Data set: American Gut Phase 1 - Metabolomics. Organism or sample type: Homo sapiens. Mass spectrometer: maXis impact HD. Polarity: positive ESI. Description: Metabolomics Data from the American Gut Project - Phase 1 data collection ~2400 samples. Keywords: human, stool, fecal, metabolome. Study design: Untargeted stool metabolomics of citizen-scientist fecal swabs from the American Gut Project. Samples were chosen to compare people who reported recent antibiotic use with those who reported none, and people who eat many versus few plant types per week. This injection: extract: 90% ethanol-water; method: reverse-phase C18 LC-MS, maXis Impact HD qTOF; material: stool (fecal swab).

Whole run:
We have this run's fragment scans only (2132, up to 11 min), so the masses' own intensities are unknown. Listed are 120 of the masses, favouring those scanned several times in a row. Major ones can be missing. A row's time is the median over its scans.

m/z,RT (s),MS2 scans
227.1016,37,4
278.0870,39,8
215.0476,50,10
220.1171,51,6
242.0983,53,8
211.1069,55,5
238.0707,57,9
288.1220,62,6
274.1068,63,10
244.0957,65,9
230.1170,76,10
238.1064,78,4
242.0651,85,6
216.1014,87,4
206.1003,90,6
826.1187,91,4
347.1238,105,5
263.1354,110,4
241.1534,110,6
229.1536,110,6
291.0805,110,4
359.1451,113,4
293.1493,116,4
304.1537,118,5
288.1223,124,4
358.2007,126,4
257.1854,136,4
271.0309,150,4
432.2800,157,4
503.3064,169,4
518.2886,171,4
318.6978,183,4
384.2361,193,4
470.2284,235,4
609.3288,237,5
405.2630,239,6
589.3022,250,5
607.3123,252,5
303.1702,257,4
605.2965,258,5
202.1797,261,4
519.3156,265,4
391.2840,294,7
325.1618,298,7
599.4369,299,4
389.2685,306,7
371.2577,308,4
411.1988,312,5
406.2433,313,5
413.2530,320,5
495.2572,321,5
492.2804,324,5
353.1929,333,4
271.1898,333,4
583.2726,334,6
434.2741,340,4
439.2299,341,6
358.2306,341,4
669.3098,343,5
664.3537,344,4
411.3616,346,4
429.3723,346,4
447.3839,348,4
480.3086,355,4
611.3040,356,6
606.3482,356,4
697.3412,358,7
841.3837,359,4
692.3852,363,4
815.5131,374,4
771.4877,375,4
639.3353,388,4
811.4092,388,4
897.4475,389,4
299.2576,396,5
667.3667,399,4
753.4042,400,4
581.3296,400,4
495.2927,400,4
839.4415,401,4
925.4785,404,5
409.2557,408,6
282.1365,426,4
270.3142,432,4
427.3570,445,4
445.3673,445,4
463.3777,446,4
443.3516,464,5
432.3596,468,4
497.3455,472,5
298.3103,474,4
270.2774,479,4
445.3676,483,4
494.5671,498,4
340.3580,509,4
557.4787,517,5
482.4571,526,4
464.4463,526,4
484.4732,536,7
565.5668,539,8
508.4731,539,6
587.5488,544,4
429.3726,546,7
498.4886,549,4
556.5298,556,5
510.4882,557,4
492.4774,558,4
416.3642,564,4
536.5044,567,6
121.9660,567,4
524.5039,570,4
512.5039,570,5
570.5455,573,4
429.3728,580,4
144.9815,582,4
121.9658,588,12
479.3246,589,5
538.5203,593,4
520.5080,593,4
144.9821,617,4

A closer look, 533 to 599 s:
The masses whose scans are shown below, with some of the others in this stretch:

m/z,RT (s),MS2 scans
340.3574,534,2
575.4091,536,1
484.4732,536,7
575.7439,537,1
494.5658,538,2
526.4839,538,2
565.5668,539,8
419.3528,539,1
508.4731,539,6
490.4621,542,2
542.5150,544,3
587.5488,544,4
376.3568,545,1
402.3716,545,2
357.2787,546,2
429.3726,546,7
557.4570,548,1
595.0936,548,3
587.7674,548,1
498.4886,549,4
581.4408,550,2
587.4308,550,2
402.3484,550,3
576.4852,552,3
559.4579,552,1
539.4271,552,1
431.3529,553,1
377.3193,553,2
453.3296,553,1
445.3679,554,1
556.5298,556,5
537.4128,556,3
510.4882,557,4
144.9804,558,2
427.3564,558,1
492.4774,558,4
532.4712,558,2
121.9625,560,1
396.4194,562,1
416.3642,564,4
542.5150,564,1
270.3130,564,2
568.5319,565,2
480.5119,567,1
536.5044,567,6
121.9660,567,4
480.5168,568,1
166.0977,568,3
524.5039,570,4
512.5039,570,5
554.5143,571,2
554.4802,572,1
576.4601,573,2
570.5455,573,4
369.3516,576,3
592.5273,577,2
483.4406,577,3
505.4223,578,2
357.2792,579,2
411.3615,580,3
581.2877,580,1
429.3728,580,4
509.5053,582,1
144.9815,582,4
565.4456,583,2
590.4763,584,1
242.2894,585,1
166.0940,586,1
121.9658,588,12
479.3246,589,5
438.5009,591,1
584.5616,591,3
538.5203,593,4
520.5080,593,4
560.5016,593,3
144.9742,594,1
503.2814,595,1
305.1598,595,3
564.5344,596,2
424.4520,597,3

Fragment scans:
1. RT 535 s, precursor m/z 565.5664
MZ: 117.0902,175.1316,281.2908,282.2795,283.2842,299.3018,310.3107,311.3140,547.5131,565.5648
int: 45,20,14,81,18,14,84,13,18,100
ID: C36H73N2O2+; most likely C36H72N2O2 as [M+H]+. No structure assigned.
Chance of each structure for C36H72N2O2 [M+H]+:
- N-[2-(hexadecanoylamino)ethyl]octadecanamide, CCCCCCCCCCCCCCCCCC(=O)NCCNC(=O)CCCCCCCCCCCCCCC: 0.31
- N-[4-(hexadecanoylamino)butyl]hexadecanamide, CCCCCCCCCCCCCCCC(=O)NCCCCNC(=O)CCCCCCCCCCCCCCC: 0.13
- none of these: 0.56
Peak formulas, by exact mass:
- 565.5648 C36H73N2O2+ precursor
- 310.3107 C20H40NO+
- 282.2795 C18H36NO+
- 117.0902 C6H13O2+

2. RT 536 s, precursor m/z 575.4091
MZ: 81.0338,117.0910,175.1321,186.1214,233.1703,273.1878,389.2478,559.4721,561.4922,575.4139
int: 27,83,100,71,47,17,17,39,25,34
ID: Low-mass fragments fit 117.0910 C6H13O2+, 81.0338 C5H5O+.

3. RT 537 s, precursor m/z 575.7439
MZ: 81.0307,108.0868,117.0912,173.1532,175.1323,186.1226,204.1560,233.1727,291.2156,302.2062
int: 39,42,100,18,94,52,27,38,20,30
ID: Low-mass fragments fit 173.1532 C10H21O2+, 117.0912 C6H13O2+.

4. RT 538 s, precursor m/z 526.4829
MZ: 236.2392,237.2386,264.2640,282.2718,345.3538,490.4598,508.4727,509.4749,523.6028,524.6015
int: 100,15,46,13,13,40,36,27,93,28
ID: Composition C32H64NO4+; not identified further. Much of the strong signal is not assigned to this ion.

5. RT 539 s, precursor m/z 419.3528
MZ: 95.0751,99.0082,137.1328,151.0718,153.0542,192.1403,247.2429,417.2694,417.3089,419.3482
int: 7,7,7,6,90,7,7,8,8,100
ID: Low-mass fragments fit 153.0542 C8H9O3+, 137.1328 C10H17+, 99.0082 C4H3O3+.

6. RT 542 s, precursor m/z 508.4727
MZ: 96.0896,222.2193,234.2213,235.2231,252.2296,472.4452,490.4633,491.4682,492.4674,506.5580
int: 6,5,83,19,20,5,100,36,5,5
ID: Composition C32H62NO3+; not identified further. A better scan would help confirm this.

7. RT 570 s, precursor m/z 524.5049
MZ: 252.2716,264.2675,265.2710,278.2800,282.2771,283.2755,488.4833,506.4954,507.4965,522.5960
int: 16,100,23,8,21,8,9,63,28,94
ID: [M+H]+ of Cer 18:1;O2/15:0, C33H65NO3 (rule-based lipid annotation). Double-bond positions are not determined.
Peak formulas, by exact mass:
- 488.4833 C33H62NO+ loss of 2 H2O
- 264.2675 C18H34N+

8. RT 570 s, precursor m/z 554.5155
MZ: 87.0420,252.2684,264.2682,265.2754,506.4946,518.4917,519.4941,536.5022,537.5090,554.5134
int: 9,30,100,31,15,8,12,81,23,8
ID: C34H68NO4+; most likely C34H67NO4 as [M+H]+. No structure assigned. Likely class: Organooxygen compounds.
Peak formulas, by exact mass:
- 554.5134 C34H68NO4+ precursor
- 536.5022 C34H66NO3+ loss of H2O
- 518.4917 C34H64NO2+ loss of 2 H2O
- 264.2682 C18H34N+
- 252.2684 C17H34N+

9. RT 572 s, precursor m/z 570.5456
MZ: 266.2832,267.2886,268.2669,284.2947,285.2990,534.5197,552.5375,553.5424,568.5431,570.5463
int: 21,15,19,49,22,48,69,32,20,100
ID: Composition C35H72NO4+; not identified further.

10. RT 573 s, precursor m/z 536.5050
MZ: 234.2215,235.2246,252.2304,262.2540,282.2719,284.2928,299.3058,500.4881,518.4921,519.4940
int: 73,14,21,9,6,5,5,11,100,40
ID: Comes out with scan 8, and the two masses fit one molecule, C34H67NO4, as [M+H]+ there and [M+H-H2O]+ here. From this scan alone: Probably Cer 34:2;O2, C34H65NO3, as [M+H]+.
Peak formulas, by exact mass:
- 518.4921 C34H64NO2+ loss of H2O
- 234.2215 C16H28N+

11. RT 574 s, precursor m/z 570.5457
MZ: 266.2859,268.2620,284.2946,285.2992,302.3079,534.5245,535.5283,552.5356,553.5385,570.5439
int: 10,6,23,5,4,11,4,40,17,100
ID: C35H72NO4+; most likely C35H71NO4 as [M+H]+. No structure assigned. A better scan would help confirm this.
Peak formulas, by exact mass:
- 570.5439 C35H72NO4+ precursor
- 552.5356 C35H70NO3+ loss of H2O
- 534.5245 C35H68NO2+ loss of 2 H2O
- 284.2946 C18H38NO+
- 268.2620 C17H34NO+

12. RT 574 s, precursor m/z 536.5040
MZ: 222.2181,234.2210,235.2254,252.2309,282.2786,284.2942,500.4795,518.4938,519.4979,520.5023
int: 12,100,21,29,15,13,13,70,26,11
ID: Appears at about the same time as scan 8, and the two masses fit one molecule, C34H67NO4, as [M+H]+ there and [M+H-H2O]+ here. From this scan alone: [M+H]+ of Cer 34:2;O2, C34H65NO3.
Peak formulas, by exact mass:
- 518.4938 C34H64NO2+ loss of H2O
- 500.4795 C34H62NO+ loss of 2 H2O
- 284.2942 C18H38NO+
- 282.2786 C18H36NO+
- 252.2309 C16H30NO+
- 234.2210 C16H28N+

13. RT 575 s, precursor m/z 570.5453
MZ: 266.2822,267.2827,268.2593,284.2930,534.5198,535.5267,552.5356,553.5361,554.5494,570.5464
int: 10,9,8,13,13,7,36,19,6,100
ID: Composition C35H72NO4+; not identified further. A better scan would help confirm this.

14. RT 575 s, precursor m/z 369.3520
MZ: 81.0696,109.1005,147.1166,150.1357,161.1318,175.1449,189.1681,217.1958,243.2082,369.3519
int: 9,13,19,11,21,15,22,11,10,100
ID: Tentative composition C27H45+.

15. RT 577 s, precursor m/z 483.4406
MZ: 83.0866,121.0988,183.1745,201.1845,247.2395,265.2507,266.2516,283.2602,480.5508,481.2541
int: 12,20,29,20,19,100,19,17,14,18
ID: Composition C30H59O4+; not identified further.

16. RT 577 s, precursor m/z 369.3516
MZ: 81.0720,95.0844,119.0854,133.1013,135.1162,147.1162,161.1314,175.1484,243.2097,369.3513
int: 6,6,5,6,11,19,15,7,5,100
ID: [M+H-H2O]+ of C27H46O; best candidate, uncertain: Cholesterol, CC(C)CCCC(C)C1CCC2C3CC=C4CC(O)CCC4(C)C3CCC12C.
Chance of each structure for C27H46O [M+H-H2O]+:
- Cholesterol, CC(C)CCCC(C)C1CCC2C3CC=C4CC(O)CCC4(C)C3CCC12C: 0.60
- none of these: 0.40
Peak formulas, by exact mass:
- 369.3513 C27H45+ precursor
- 243.2097 C18H27+
- 175.1484 C13H19+
- 161.1314 C12H17+
- 147.1162 C11H15+
- 135.1162 C10H15+
- 133.1013 C10H13+
- 119.0854 C9H11+
- 95.0844 C7H11+

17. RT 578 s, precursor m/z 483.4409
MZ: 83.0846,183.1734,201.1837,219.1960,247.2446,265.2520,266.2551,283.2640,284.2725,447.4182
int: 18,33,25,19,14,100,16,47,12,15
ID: [M+H]+ of C30H58O4; a weak lead is 12-dodecanoyloxyoctadecanoic acid, CCCCCCCCCCCC(=O)OC(CCCCCC)CCCCCCCCCCC(=O)O or something close to it. Likely class: Fatty Acyls.
Chance of each structure for C30H58O4 [M+H]+:
- FAHFA 30:0, CCCCCCCCCCCC(=O)OC(CCCCCCCCC)CCCCCCCC(=O)O: 0.10
- 12-dodecanoyloxyoctadecanoic acid, CCCCCCCCCCCC(=O)OC(CCCCCC)CCCCCCCCCCC(=O)O: 0.10
- 10-dodecanoyloxyoctadecanoic acid, CCCCCCCCCCCC(=O)OC(CCCCCCCC)CCCCCCCCC(=O)O: 0.04
- none of these: 0.76
Peak formulas, by exact mass:
- 447.4182 C30H55O2+ loss of 2 H2O
- 265.2520 C18H33O+
- 219.1960 C12H27O3+
- 201.1837 C12H25O2+
- 183.1734 C12H23O+
- 83.0846 C6H11+

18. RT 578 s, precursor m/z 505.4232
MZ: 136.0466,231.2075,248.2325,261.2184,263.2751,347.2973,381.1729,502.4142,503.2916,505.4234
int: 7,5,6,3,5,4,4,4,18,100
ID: Appears at about the same time as scan 17, and together they fit one molecule, C30H58O4, as [M+H]+ there and [M+Na]+ here. That would make the ion C30H58NaO4+.

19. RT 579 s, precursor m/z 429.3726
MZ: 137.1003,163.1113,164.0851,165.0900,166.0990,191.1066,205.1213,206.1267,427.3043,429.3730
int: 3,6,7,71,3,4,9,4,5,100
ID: C29H49O2+; most likely C29H48O2 as [M+H]+. No structure assigned. Likely class: Prenol lipids.
Peak formulas, by exact mass:
- 429.3730 C29H49O2+ precursor
- 205.1213 C13H17O2+
- 191.1066 C12H15O2+
- 165.0900 C10H13O2+
- 163.1113 C11H15O+

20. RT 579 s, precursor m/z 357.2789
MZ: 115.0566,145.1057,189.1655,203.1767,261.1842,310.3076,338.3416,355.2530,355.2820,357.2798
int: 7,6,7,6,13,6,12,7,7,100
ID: Composition C24H37O2+; not identified further. A better scan would help confirm this.

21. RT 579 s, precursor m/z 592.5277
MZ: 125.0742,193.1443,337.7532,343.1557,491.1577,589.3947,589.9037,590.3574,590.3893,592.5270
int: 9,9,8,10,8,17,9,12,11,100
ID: Elutes with scan 11, and the two masses fit one molecule, C35H71NO4, as [M+H]+ there and [M+Na]+ here. Without that clue: Tentative composition C37H70NO4+. A better scan would help confirm this.

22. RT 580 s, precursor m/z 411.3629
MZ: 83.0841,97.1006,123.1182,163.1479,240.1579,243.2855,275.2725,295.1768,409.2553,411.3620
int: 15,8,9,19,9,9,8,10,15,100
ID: Tentative composition C29H47O+. A better scan would help confirm this.

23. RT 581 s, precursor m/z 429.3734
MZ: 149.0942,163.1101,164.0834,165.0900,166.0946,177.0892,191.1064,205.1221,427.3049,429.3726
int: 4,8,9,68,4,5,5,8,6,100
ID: Composition C29H49O2+; not identified further. A better scan would help confirm this.
Peak formulas, by exact mass:
- 429.3726 C29H49O2+ precursor
- 205.1221 C13H17O2+
- 191.1064 C12H15O2+
- 165.0900 C10H13O2+
- 164.0834 C10H12O2+•

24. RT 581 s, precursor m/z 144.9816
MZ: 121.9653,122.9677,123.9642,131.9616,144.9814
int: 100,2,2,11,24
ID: Reads as inorganic or metal-containing ion.

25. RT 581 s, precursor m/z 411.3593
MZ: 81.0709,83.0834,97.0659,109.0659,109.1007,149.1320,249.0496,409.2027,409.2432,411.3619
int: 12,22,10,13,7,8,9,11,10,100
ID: Low-mass fragments fit 149.1320 C11H17+, 109.1007 C8H13+.

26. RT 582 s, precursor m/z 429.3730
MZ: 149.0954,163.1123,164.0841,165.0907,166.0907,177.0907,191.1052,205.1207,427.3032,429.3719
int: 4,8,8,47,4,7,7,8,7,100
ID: Composition C29H49O2+; not identified further. A better scan would help confirm this.
Peak formulas, by exact mass:
- 429.3719 C29H49O2+ precursor
- 177.0907 C11H13O2+
- 165.0907 C10H13O2+
- 163.1123 C11H15O+
- 149.0954 C10H13O+

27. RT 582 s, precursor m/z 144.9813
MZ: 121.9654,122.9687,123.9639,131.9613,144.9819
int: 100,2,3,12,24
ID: Reads as inorganic or metal-containing ion.

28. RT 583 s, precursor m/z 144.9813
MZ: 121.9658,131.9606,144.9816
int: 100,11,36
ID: Reads as inorganic or metal-containing ion.

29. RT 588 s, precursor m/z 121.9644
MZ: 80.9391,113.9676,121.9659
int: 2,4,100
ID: Reads as inorganic or metal-containing ion. A better scan would help confirm this.

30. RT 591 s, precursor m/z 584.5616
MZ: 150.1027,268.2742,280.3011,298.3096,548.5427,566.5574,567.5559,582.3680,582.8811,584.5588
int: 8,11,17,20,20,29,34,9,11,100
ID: Composition C36H74NO4+; not identified further.

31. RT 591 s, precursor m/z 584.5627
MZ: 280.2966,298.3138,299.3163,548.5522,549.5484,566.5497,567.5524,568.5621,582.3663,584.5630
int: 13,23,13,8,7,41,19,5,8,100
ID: Composition C36H74NO4+; not identified further. A better scan would help confirm this.

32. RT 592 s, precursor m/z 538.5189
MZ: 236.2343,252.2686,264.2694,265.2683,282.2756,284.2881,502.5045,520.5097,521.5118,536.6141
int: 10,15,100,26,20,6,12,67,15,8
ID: Composition C34H68NO3+; not identified further. A better scan would help confirm this.

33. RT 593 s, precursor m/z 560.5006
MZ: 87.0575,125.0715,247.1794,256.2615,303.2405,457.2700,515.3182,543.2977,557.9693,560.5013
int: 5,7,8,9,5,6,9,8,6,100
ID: Tentative composition C36H66NO3+. A better scan would help confirm this.

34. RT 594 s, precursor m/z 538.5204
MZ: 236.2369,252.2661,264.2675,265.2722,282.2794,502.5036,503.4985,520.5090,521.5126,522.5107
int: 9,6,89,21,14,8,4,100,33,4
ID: The fragments point to ceramide: Cer 18:1;O2/16:0, C34H67NO3, [M+H]+.
Peak formulas, by exact mass:
- 520.5090 C34H66NO2+ loss of H2O
- 282.2794 C18H36NO+
- 264.2675 C18H34N+
- 236.2369 C16H30N+

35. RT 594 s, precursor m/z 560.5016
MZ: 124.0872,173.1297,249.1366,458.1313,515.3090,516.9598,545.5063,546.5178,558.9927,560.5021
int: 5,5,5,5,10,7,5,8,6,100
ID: Comes out with scan 34, and the two masses fit one molecule, C34H67NO3, as [M+H]+ there and [M+Na]+ here. Without that clue: Tentative composition C36H66NO3+. A better scan would help confirm this.

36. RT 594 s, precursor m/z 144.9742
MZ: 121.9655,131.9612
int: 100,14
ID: Reads as inorganic or metal-containing ion.

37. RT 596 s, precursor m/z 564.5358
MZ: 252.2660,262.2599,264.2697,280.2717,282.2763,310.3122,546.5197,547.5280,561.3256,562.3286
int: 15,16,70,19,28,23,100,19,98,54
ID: Composition C36H70NO3+; not identified further. A better scan would help confirm this.

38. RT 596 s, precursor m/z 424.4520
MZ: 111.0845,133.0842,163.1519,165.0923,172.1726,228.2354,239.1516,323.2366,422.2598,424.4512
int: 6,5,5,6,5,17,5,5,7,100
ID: Tentative composition C28H58NO+. A better scan would help confirm this.

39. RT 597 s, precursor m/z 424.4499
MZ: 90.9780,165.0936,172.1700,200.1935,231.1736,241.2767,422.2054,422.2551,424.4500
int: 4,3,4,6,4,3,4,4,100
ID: Tentative composition C28H58NO+. A better scan would help confirm this.

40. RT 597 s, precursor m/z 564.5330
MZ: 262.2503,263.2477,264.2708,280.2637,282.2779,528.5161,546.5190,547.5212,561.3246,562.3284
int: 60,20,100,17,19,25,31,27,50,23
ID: Composition C36H70NO3+; not identified further.

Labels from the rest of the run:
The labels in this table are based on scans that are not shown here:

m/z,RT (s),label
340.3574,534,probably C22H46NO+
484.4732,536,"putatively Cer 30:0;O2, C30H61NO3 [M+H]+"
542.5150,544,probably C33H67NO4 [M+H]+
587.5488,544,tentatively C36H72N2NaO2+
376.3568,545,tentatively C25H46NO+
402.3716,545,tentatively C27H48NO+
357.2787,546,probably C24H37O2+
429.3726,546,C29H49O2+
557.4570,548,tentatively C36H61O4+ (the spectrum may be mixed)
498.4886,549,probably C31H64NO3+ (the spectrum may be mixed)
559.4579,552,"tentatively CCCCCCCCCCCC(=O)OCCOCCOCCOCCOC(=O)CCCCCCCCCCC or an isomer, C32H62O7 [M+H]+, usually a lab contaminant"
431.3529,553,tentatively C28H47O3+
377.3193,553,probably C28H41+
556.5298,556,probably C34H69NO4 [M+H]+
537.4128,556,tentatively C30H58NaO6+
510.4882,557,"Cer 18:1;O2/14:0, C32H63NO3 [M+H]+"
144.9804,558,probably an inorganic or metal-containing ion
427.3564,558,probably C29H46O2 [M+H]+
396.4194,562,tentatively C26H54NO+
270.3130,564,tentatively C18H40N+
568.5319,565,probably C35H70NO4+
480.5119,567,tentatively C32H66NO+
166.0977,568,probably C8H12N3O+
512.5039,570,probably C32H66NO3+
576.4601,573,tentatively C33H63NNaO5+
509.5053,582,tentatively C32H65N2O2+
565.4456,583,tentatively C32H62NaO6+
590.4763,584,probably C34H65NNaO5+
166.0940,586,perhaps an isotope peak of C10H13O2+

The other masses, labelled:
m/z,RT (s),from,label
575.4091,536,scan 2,no label
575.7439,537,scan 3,no label
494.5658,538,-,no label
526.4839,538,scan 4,probably C32H64NO4+ (the spectrum may be mixed)
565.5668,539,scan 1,probably C36H72N2O2 [M+H]+
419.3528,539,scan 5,no label
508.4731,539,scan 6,probably C32H62NO3+
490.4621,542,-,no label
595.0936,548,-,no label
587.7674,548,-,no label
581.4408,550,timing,"probably [M+Na]+ of the molecule that gives 559.4579 (C32H62O7), usually a lab contaminant"
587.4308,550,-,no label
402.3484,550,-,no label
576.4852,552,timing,"probably [M+NH4]+ of the molecule that gives 559.4579 (C32H62O7), usually a lab contaminant"
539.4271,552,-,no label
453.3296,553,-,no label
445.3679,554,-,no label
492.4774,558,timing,probably [M+H-H2O]+ of the molecule that gives 510.4882 (Cer 18:1;O2/14:0)
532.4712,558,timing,probably [M+Na]+ of the molecule that gives 510.4882 (Cer 18:1;O2/14:0)
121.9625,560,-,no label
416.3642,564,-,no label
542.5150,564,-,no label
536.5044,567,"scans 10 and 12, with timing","likely Cer 34:2;O2, C34H65NO3 [M+H]+, though it may just be [M+H-H2O]+ of the molecule that gives 554.5143 (C34H67NO4)"
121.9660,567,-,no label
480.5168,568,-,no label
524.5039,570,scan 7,"Cer 18:1;O2/15:0, C33H65NO3 [M+H]+"
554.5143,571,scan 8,probably C34H67NO4 [M+H]+
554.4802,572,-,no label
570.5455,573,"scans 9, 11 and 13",probably C35H71NO4 [M+H]+
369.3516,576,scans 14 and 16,"tentatively Cholesterol, C27H46O [M+H-H2O]+"
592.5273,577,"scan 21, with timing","tentatively C37H70NO4+, though it may just be [M+Na]+ of the molecule that gives 570.5455 (C35H71NO4)"
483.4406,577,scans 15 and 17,"tentatively 12-dodecanoyloxyoctadecanoic acid or an isomer, C30H58O4 [M+H]+"
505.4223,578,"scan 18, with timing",probably [M+Na]+ of the molecule that gives 483.4406 (tentatively 12-dodecanoyloxyoctadecanoic acid or an isomer)
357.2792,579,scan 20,probably C24H37O2+
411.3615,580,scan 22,tentatively C29H47O+
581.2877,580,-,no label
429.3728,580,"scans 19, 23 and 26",probably C29H48O2 [M+H]+
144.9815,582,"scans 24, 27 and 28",probably an inorganic or metal-containing ion
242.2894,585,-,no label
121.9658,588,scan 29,probably an inorganic or metal-containing ion
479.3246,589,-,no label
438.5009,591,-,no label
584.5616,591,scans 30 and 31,probably C36H74NO4+
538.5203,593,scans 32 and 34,"Cer 18:1;O2/16:0, C34H67NO3 [M+H]+"
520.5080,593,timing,probably [M+H-H2O]+ of the molecule that gives 538.5203 (Cer 18:1;O2/16:0)
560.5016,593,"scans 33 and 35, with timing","tentatively C36H66NO3+, though it may just be [M+Na]+ of the molecule that gives 538.5203 (Cer 18:1;O2/16:0)"
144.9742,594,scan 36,probably an inorganic or metal-containing ion
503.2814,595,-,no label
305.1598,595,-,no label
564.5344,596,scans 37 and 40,probably C36H70NO3+
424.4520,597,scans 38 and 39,tentatively C28H58NO+

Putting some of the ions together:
- At 552 s, 3 masses probably come from one molecule, tentatively CCCCCCCCCCCC(=O)OCCOCCOCCOCCOC(=O)CCCCCCCCCCC or an isomer (C32H62O7), usually a lab contaminant: 559.4579 [M+H]+, 581.4408 [M+Na]+ and 576.4852 [M+NH4]+.
- At 557 s, 3 masses probably come from one molecule, Cer 18:1;O2/14:0 (C32H63NO3): 510.4882 [M+H]+, 532.4712 [M+Na]+ and 492.4774 [M+H-H2O]+.
- At 577 s, 2 masses probably come from one molecule, tentatively 12-dodecanoyloxyoctadecanoic acid or an isomer (C30H58O4): 483.4406 [M+H]+ and 505.4223 [M+Na]+.
- At 593 s, 2 masses probably come from one molecule, Cer 18:1;O2/16:0 (C34H67NO3): 538.5203 [M+H]+ and 520.5080 [M+H-H2O]+.